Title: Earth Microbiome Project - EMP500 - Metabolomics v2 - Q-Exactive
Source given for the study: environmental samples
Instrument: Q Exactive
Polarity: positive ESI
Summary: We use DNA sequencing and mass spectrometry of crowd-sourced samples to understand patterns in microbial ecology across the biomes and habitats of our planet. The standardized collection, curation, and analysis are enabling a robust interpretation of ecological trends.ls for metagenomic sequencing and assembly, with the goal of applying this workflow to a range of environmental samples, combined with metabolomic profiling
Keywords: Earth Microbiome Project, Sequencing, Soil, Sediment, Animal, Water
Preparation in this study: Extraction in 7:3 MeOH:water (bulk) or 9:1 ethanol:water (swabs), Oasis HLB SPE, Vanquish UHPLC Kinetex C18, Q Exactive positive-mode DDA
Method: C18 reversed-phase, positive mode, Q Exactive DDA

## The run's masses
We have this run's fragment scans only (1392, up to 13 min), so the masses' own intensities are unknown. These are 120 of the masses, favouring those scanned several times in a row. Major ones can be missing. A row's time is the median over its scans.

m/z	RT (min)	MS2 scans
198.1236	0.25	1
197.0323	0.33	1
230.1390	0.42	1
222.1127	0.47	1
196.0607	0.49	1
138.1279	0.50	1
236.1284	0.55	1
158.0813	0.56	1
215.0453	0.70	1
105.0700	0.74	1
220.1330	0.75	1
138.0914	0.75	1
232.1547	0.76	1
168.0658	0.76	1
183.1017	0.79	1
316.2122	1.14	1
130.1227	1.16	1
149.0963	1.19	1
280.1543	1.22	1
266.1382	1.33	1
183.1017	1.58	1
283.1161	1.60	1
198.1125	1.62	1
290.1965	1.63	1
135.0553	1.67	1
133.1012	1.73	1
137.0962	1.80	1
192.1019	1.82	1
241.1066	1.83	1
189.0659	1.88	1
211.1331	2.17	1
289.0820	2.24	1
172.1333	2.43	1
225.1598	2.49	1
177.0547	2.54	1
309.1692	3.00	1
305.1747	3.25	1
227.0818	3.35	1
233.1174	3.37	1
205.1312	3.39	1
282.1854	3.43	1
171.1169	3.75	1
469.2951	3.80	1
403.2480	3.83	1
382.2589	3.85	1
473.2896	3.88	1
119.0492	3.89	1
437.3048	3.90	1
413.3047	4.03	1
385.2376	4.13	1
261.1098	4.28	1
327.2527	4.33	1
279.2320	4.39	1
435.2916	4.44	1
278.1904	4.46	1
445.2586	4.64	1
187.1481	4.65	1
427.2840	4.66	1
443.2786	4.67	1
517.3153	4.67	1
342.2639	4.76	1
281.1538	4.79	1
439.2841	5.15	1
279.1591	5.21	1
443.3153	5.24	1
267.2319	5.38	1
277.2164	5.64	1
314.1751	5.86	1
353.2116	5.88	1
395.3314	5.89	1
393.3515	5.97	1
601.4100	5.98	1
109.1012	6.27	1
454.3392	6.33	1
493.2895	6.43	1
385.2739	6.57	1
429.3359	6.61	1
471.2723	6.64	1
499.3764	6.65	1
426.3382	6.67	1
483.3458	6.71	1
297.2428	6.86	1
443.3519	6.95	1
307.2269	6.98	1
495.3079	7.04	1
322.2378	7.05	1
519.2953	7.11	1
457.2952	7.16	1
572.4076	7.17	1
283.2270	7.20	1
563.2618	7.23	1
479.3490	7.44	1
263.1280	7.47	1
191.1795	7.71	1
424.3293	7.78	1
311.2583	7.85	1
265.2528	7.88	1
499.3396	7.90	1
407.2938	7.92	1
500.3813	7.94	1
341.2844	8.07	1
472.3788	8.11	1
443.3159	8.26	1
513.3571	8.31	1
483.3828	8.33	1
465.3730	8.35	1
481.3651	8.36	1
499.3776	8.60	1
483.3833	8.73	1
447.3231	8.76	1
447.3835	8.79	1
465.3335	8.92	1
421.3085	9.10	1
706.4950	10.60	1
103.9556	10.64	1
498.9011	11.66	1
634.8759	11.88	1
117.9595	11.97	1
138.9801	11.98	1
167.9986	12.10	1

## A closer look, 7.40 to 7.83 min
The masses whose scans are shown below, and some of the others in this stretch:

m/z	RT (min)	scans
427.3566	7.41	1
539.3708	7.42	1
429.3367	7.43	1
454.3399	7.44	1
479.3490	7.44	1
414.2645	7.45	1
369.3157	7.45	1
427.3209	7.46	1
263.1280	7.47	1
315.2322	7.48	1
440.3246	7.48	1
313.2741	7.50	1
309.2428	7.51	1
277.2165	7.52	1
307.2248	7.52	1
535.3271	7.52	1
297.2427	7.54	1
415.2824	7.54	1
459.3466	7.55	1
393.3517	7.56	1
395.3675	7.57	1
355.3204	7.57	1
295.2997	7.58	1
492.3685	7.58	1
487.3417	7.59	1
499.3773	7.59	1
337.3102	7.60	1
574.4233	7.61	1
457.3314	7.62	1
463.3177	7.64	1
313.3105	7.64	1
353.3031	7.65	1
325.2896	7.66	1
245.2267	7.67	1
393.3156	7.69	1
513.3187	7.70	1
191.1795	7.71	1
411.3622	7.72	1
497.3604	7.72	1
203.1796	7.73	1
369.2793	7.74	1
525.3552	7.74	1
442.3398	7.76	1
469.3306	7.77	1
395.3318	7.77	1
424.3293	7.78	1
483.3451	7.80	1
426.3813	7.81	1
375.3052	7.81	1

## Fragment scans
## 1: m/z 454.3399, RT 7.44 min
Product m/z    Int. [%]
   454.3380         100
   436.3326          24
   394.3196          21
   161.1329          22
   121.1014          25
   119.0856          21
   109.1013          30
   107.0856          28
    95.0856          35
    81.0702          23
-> Mass differences fit C2H4O2 to 394.3196. Small ions: 119.0856 C9H11+, 109.1013 C8H13+, 107.0856 C8H11+, 95.0856 C7H11+, 81.0702 C6H9+.

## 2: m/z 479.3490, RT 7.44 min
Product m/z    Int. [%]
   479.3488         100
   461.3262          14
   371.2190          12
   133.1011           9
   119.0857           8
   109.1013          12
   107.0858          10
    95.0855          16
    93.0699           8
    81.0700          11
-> Best ion formula, uncertain: C30H48NaO3+.
Peaks: m/z 479.3488 precursor; m/z 119.0857 C9H11+; m/z 109.1013 C8H13+; m/z 107.0858 C8H11+; m/z 95.0855 C7H11+; m/z 93.0699 C7H9+; m/z 81.0700 C6H9+

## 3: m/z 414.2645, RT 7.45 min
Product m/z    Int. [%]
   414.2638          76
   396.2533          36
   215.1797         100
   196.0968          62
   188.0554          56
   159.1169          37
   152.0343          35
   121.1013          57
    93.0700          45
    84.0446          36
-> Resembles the [M+H]+ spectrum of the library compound (CC=CC1C(C)=CC2CCC(C)CC2C1(C)C(=O)c1c(O)c(CO)n(C)c1O, m/z 388.2482); the precursor differs by +C2H2. Ion C25H36NO4+, neutral C25H35NO4. Probably C2H2 more (two carbons and a double bond); the site is not known. The scaffold is a hypothesis.
Peaks: m/z 414.2638 precursor; m/z 396.2533 C25H34NO3+ (H2O lost); m/z 215.1797 C16H23+; m/z 196.0968 C10H14NO3+; m/z 152.0343 C7H6NO3+; m/z 93.0700 C7H9+; m/z 84.0446 C4H6NO+

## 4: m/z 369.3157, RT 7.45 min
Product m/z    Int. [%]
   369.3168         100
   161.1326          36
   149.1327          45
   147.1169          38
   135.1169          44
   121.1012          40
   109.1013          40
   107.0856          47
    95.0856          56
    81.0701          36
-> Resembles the [M+H-H2O]+ spectrum of 24(S)-hydroxycholesterol (CC(C)C(O)CCC(C)C1CCC2C3CC=C4CC(O)CCC4(C)C3CCC12C, m/z 385.3465); the precursor differs by -CH4. That gives C26H41O+.
Peaks: m/z 369.3168 precursor; m/z 109.1013 C8H13+; m/z 107.0856 C8H11+; m/z 95.0856 C7H11+; m/z 81.0701 C6H9+

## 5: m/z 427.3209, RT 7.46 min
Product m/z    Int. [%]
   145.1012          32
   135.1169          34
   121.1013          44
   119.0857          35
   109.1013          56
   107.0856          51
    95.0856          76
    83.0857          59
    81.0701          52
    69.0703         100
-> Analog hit: Ergosterol peroxide | CC(C)C(C)C=CC(C)C1CCC2C1(C)CCC1C23C=CC2(CC(O)CCC12C)OO3 | [M+H]+ | delta -2.0157 | -H2. Likely C28H42O3, observed as [M+H]+. Likely change: two fewer hydrogens (one more ring or double bond). Treat the relationship as a lead only.
Peaks: m/z 119.0857 C9H11+; m/z 109.1013 C8H13+; m/z 107.0856 C8H11+; m/z 95.0856 C7H11+; m/z 83.0857 C6H11+; m/z 81.0701 C6H9+; m/z 69.0703 C5H9+

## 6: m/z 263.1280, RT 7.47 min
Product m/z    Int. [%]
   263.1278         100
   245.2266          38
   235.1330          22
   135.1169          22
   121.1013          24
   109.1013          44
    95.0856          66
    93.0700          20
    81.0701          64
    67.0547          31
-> Composition C15H19O4+; not identified further.
Peaks: m/z 263.1278 precursor; m/z 235.1330 C14H19O3+ (CO lost); m/z 109.1013 C8H13+; m/z 95.0856 C7H11+; m/z 93.0700 C7H9+; m/z 81.0701 C6H9+; m/z 67.0547 C5H7+

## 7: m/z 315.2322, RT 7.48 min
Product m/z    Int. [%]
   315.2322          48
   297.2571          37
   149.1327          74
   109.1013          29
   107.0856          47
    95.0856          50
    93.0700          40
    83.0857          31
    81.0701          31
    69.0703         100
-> Composition C21H31O2+; not identified further.
Peaks: m/z 315.2322 precursor; m/z 109.1013 C8H13+; m/z 107.0856 C8H11+; m/z 95.0856 C7H11+; m/z 93.0700 C7H9+; m/z 83.0857 C6H11+; m/z 81.0701 C6H9+; m/z 69.0703 C5H9+

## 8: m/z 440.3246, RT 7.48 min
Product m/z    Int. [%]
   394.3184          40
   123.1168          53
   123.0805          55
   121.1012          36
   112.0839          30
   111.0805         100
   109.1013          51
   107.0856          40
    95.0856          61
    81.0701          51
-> Best ion formula, uncertain: C29H43O3+. The selected precursor is its M+1 isotope peak.

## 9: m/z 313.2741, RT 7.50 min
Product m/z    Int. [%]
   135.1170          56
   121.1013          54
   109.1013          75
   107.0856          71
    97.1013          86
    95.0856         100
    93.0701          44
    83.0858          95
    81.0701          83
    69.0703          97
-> Composition C19H37O3+; not identified further.
Peaks: m/z 109.1013 C8H13+; m/z 107.0856 C8H11+; m/z 97.1013 C7H13+; m/z 95.0856 C7H11+; m/z 93.0701 C7H9+; m/z 83.0858 C6H11+; m/z 81.0701 C6H9+; m/z 69.0703 C5H9+

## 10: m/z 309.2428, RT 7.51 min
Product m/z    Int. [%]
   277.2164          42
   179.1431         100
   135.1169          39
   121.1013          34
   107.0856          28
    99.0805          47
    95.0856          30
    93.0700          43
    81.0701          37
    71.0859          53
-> A weak lead: FA 18:3;O methyl ester, C19H32O3, [M+H]+.
Peaks: m/z 277.2164 C18H29O2+ (CH4O lost); m/z 179.1431 C12H19O+; m/z 107.0856 C8H11+; m/z 99.0805 C6H11O+; m/z 95.0856 C7H11+; m/z 93.0700 C7H9+; m/z 81.0701 C6H9+; m/z 71.0859 C5H11+

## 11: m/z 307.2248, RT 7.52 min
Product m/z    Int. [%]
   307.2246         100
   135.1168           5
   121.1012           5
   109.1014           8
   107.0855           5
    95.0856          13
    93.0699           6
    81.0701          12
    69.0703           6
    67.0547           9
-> Composition C17H32NaO3+; not identified further. Another ion of the same compound would help confirm this.
Peaks: m/z 307.2246 precursor; m/z 109.1014 C8H13+; m/z 107.0855 C8H11+; m/z 95.0856 C7H11+; m/z 93.0699 C7H9+; m/z 81.0701 C6H9+; m/z 69.0703 C5H9+; m/z 67.0547 C5H7+

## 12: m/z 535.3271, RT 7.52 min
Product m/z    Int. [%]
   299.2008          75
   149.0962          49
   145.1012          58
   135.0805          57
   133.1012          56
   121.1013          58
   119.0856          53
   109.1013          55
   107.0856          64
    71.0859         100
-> Composition C30H47O8+; not identified further.
Peaks: m/z 299.2008 C20H27O2+; m/z 149.0962 C10H13O+; m/z 135.0805 C9H11O+; m/z 119.0856 C9H11+; m/z 109.1013 C8H13+; m/z 107.0856 C8H11+; m/z 71.0859 C5H11+

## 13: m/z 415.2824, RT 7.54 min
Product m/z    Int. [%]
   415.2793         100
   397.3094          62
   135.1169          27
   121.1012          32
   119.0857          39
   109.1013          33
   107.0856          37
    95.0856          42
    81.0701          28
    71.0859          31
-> Small ions: 119.0857 C9H11+, 109.1013 C8H13+, 107.0856 C8H11+, 95.0856 C7H11+, 81.0701 C6H9+, 71.0859 C5H11+.

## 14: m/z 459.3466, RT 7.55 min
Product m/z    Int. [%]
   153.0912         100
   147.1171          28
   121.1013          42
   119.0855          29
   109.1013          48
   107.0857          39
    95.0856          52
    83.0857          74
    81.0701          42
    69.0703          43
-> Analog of Zizyberanalic acid (C=C(C)C1CCC2(C(=O)O)CCC3(C)C(CCC4C5(C)C(C=O)C(O)C(C)(C)C5CCC43C)C12); mass difference -12.0000, -C. Ion C29H47O4+, neutral C29H46O4. Treat the relationship as a lead only.
Peaks: m/z 119.0855 C9H11+; m/z 109.1013 C8H13+; m/z 107.0857 C8H11+; m/z 95.0856 C7H11+; m/z 83.0857 C6H11+; m/z 81.0701 C6H9+; m/z 69.0703 C5H9+

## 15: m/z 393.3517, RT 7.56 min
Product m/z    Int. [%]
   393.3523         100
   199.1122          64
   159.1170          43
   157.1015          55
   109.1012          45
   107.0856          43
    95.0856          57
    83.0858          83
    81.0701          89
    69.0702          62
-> Best ion formula, uncertain: C29H45+.
Peaks: m/z 393.3523 precursor; m/z 109.1012 C8H13+; m/z 107.0856 C8H11+; m/z 95.0856 C7H11+; m/z 83.0858 C6H11+; m/z 81.0701 C6H9+; m/z 69.0702 C5H9+
Ranked candidates: 8% 7alpha-Hydroxystigmasterol, CCC(C=CC(C)C1CCC2C3C(O)C=C4CC(O)CCC4(C)C3CCC12C)C(C)C as [M+H-2H2O]+; 5% CCC(C=CC(C)C1CCC2C3C=CC4=CC=CCC4(C)C3CCC12C)C(C)C as [M+H]+; 5% CCC(C=CC(C)C1CCC2C3CC=C4CC(O)CC(O)C4(C)C3CCC12C)C(C)C as [M+H-2H2O]+; 82% something else

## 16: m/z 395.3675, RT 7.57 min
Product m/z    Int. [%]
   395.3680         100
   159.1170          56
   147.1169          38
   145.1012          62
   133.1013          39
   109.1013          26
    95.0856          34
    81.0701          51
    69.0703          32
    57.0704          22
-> Composition C29H47+; not identified further.
Peaks: m/z 395.3680 precursor; m/z 109.1013 C8H13+; m/z 95.0856 C7H11+; m/z 81.0701 C6H9+; m/z 69.0703 C5H9+; m/z 57.0704 C4H9+

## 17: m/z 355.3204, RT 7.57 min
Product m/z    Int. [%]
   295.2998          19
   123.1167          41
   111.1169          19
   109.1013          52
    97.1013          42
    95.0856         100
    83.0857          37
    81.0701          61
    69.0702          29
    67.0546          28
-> Composition C22H43O3+; not identified further.
Peaks: m/z 295.2998 C20H39O+ (C2H4O2 lost); m/z 111.1169 C8H15+; m/z 109.1013 C8H13+; m/z 97.1013 C7H13+; m/z 95.0856 C7H11+; m/z 83.0857 C6H11+; m/z 81.0701 C6H9+; m/z 69.0702 C5H9+; m/z 67.0546 C5H7+

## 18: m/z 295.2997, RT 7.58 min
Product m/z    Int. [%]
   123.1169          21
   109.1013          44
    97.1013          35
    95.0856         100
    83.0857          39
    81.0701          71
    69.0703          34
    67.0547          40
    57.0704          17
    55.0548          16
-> Composition C20H39O+; not identified further.
Peaks: m/z 109.1013 C8H13+; m/z 97.1013 C7H13+; m/z 95.0856 C7H11+; m/z 83.0857 C6H11+; m/z 81.0701 C6H9+; m/z 69.0703 C5H9+; m/z 67.0547 C5H7+; m/z 57.0704 C4H9+; m/z 55.0548 C4H7+

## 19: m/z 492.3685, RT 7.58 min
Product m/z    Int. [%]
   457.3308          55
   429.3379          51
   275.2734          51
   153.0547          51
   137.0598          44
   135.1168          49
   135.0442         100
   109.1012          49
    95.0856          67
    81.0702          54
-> Ion C29H50NO5+, likely [M+NH4]+ of C29H46O5; structure open.
Peaks: m/z 457.3308 C29H45O4+ (H2O + NH3 lost); m/z 429.3379 C28H45O3+ (CH5NO2 lost); m/z 275.2734 C20H35+; m/z 153.0547 C8H9O3+; m/z 137.0598 C8H9O2+; m/z 135.0442 C8H7O2+; m/z 109.1012 C8H13+; m/z 95.0856 C7H11+; m/z 81.0702 C6H9+

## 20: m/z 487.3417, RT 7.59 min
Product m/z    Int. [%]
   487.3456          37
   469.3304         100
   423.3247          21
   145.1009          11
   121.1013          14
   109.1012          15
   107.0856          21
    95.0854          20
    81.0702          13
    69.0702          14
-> Composition C30H47O5+; not identified further.
Peaks: m/z 487.3456 precursor; m/z 469.3304 C30H45O4+ (H2O lost); m/z 423.3247 C29H43O2+ (CH2O2 + H2O lost); m/z 109.1012 C8H13+; m/z 107.0856 C8H11+; m/z 95.0854 C7H11+; m/z 81.0702 C6H9+; m/z 69.0702 C5H9+

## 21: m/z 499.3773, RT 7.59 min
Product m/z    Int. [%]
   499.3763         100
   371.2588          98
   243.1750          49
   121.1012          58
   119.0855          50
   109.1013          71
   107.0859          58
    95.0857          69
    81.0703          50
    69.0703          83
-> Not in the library, but it fragments like a known compound (CC(C(O)C=CC(C)(C)O)C1CCC2(C)C3C(=O)C=C4C(CCC(O)C4(C)C)C3(C)CCC12C) offset by +26.0157 = +C2H2. Ion C32H51O4+, neutral C32H50O4. Most simply C2H2 more (two carbons and a double bond), position undetermined. Treat the relationship as a lead only.
Peaks: m/z 499.3763 precursor; m/z 243.1750 C17H23O+; m/z 119.0855 C9H11+; m/z 109.1013 C8H13+; m/z 107.0859 C8H11+; m/z 95.0857 C7H11+; m/z 81.0703 C6H9+; m/z 69.0703 C5H9+

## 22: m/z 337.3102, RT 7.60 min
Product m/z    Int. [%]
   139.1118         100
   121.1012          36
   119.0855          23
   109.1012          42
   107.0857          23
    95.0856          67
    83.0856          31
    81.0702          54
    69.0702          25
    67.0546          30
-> Composition C22H41O2+; not identified further.
Peaks: m/z 139.1118 C9H15O+; m/z 119.0855 C9H11+; m/z 109.1012 C8H13+; m/z 107.0857 C8H11+; m/z 95.0856 C7H11+; m/z 83.0856 C6H11+; m/z 81.0702 C6H9+; m/z 69.0702 C5H9+; m/z 67.0546 C5H7+

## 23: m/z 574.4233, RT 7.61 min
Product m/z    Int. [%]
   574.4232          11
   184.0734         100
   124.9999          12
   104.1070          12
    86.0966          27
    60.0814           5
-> Likely the lipid LPC 23:1 or its isomer PC O-23:1 (C31H62NO7P, [M+H-H2O]+).
Peaks: m/z 574.4232 precursor; m/z 184.0734 C5H15NO4P+; m/z 124.9999 C2H6O4P+; m/z 104.1070 C5H14NO+; m/z 86.0966 C5H12N+; m/z 60.0814 C3H10N+

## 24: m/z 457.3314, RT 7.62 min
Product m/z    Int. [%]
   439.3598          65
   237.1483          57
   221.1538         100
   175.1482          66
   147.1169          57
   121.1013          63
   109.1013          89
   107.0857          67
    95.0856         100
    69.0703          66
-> Elutes with scan 19, and the two masses fit one molecule, C29H46O5, as [M+NH4]+ there and [M+H-H2O]+ here. The ion is then C29H45O4+.
Peaks: m/z 109.1013 C8H13+; m/z 107.0857 C8H11+; m/z 95.0856 C7H11+; m/z 69.0703 C5H9+

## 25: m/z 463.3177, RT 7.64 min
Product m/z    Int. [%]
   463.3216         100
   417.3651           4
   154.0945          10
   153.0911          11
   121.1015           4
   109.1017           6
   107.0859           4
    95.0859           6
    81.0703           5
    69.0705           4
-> Small ions: 109.1017 C8H13+, 107.0859 C8H11+, 95.0859 C7H11+, 81.0703 C6H9+.

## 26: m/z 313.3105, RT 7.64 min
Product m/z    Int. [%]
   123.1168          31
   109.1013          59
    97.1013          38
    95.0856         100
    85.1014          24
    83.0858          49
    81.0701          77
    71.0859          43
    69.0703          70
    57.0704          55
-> Ion C20H41O2+, likely [M+H]+ of C20H40O2; structure open.
Peaks: m/z 109.1013 C8H13+; m/z 97.1013 C7H13+; m/z 95.0856 C7H11+; m/z 85.1014 C6H13+; m/z 83.0858 C6H11+; m/z 81.0701 C6H9+; m/z 71.0859 C5H11+; m/z 69.0703 C5H9+; m/z 57.0704 C4H9+
Ranked candidates for C20H40O2 [M+H]+: 11% eicosanoate, CCCCCCCCCCCCCCCCCCCC(=O)O; 6% [3-methyl-3-(4,8,12-trimethyltridecyl)oxiran-2-yl]methanol, CC(C)CCCC(C)CCCC(C)CCCC1(C)OC1CO; 4% 3,7,11,15-tetramethylhexadec-2-ene-1,2-diol, CC(CCCC(C)CCCC(C)CCCC(C)C)=C(O)CO; 3% 1-hydroxyicosan-3-one, CCCCCCCCCCCCCCCCCC(=O)CCO; 76% something else

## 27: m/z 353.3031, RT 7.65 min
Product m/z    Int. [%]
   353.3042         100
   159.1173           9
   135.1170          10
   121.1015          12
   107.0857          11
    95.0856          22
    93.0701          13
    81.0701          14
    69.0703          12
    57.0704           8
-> Small ions: 107.0857 C8H11+, 95.0856 C7H11+, 93.0701 C7H9+, 81.0701 C6H9+, 69.0703 C5H9+, 57.0704 C4H9+.

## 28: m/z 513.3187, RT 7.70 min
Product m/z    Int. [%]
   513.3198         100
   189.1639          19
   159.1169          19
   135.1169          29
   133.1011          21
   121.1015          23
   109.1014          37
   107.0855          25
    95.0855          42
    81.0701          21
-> Ion C29H46NaO6+, likely [M+Na]+ of C29H46O6; structure open.
Peaks: m/z 513.3198 precursor; m/z 189.1639 C14H21+; m/z 109.1014 C8H13+; m/z 107.0855 C8H11+; m/z 95.0855 C7H11+; m/z 81.0701 C6H9+
Ranked candidates for C29H46O6 [M+Na]+: 11% C=C(C)C(CC(O)C(C)(O)C1CCC2C3=CC(=O)C4CC(O)C(O)CC4(C)C3CCC21C)C(C)O; 89% something else

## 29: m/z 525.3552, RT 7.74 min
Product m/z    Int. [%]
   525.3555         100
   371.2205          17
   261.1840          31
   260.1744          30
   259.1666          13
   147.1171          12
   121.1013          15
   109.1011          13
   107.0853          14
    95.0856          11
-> Best ion formula, uncertain: C31H50NaO5+.
Peaks: m/z 525.3555 precursor; m/z 371.2205 C21H32NaO4+; m/z 259.1666 C15H24NaO2+; m/z 109.1011 C8H13+; m/z 107.0853 C8H11+; m/z 95.0856 C7H11+

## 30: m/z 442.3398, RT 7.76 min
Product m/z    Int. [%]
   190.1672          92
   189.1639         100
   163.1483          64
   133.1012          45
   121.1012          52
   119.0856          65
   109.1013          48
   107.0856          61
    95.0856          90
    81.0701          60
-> Composition C29H45O3+; not identified further. The selected precursor is its M+1 isotope peak.

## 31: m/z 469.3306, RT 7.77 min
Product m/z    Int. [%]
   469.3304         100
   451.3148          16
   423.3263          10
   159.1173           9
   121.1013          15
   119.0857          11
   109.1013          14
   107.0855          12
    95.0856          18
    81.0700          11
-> Ion C30H45O4+, likely [M+H]+ of C30H44O4; structure open.
Peaks: m/z 469.3304 precursor; m/z 423.3263 C29H43O2+ (CH2O2 lost); m/z 119.0857 C9H11+; m/z 109.1013 C8H13+; m/z 107.0855 C8H11+; m/z 95.0856 C7H11+; m/z 81.0700 C6H9+

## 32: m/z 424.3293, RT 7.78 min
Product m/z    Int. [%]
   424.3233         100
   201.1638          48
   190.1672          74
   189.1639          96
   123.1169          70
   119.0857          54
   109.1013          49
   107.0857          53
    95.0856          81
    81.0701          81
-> Ion C29H43O2+, likely [M+H-2H2O]+ of C29H46O4; structure open. The selected precursor is its M+1 isotope peak.

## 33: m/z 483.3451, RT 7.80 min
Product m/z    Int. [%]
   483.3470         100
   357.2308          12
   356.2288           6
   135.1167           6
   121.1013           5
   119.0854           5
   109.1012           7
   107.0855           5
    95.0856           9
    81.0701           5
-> Small ions: 119.0854 C9H11+, 109.1012 C8H13+, 107.0855 C8H11+, 95.0856 C7H11+, 81.0701 C6H9+.

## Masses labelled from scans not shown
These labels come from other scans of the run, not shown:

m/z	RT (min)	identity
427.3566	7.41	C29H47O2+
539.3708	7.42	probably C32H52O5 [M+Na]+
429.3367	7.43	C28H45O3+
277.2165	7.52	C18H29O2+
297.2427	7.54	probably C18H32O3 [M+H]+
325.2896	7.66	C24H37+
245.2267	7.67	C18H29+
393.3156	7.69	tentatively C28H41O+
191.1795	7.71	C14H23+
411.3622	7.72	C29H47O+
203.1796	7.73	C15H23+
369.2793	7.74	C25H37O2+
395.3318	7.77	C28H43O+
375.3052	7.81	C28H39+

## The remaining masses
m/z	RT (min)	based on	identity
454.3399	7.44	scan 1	unknown
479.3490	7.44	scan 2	tentatively C30H48NaO3+
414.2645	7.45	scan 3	probably C25H35NO4 [M+H]+
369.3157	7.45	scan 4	C26H41O+
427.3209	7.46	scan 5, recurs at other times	probably C28H42O3 [M+H]+ (perhaps background, or a peak's tail)
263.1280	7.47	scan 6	C15H19O4+
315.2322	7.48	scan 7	C21H31O2+
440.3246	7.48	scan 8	perhaps an isotope peak of C29H43O3+
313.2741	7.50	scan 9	C19H37O3+
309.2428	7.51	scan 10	tentatively FA 18:3;O methyl ester, C19H32O3 [M+H]+
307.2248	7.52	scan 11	probably C17H32NaO3+
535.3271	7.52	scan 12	C30H47O8+
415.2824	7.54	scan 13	unknown
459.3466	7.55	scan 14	C29H47O4+
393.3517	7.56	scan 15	tentatively C29H45+
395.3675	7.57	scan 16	C29H47+
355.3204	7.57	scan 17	C22H43O3+
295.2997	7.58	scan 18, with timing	probably [M+H-H2O]+ of the molecule that gives 313.3105 (C20H40O2)
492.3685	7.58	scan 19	probably C29H46O5 [M+NH4]+
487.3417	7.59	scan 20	C30H47O5+
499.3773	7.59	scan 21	C32H51O4+
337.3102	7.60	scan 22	C22H41O2+
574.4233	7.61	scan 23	likely LPC 23:1 or its isomer PC O-23:1, C31H62NO7P [M+H-H2O]+
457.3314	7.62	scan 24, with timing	probably [M+H-H2O]+ of the molecule that gives 492.3685 (C29H46O5)
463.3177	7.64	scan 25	unknown
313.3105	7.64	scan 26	probably C20H40O2 [M+H]+
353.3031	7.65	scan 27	unknown
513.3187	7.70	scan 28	probably C29H46O6 [M+Na]+
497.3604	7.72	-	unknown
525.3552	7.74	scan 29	tentatively C31H50NaO5+
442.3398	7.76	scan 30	perhaps an isotope peak of C29H45O3+
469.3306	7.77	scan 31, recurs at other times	probably C30H44O4 [M+H]+ (perhaps background, or a peak's tail)
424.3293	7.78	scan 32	perhaps an isotope peak of C29H43O2+
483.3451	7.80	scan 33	unknown
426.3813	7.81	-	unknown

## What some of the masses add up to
- At 7.58 min, 2 masses probably come from one molecule, C29H46O5: 492.3685 [M+NH4]+ and 457.3314 [M+H-H2O]+.
- At 7.64 min, 2 masses probably come from one molecule, C20H40O2: 313.3105 [M+H]+ and 295.2997 [M+H-H2O]+.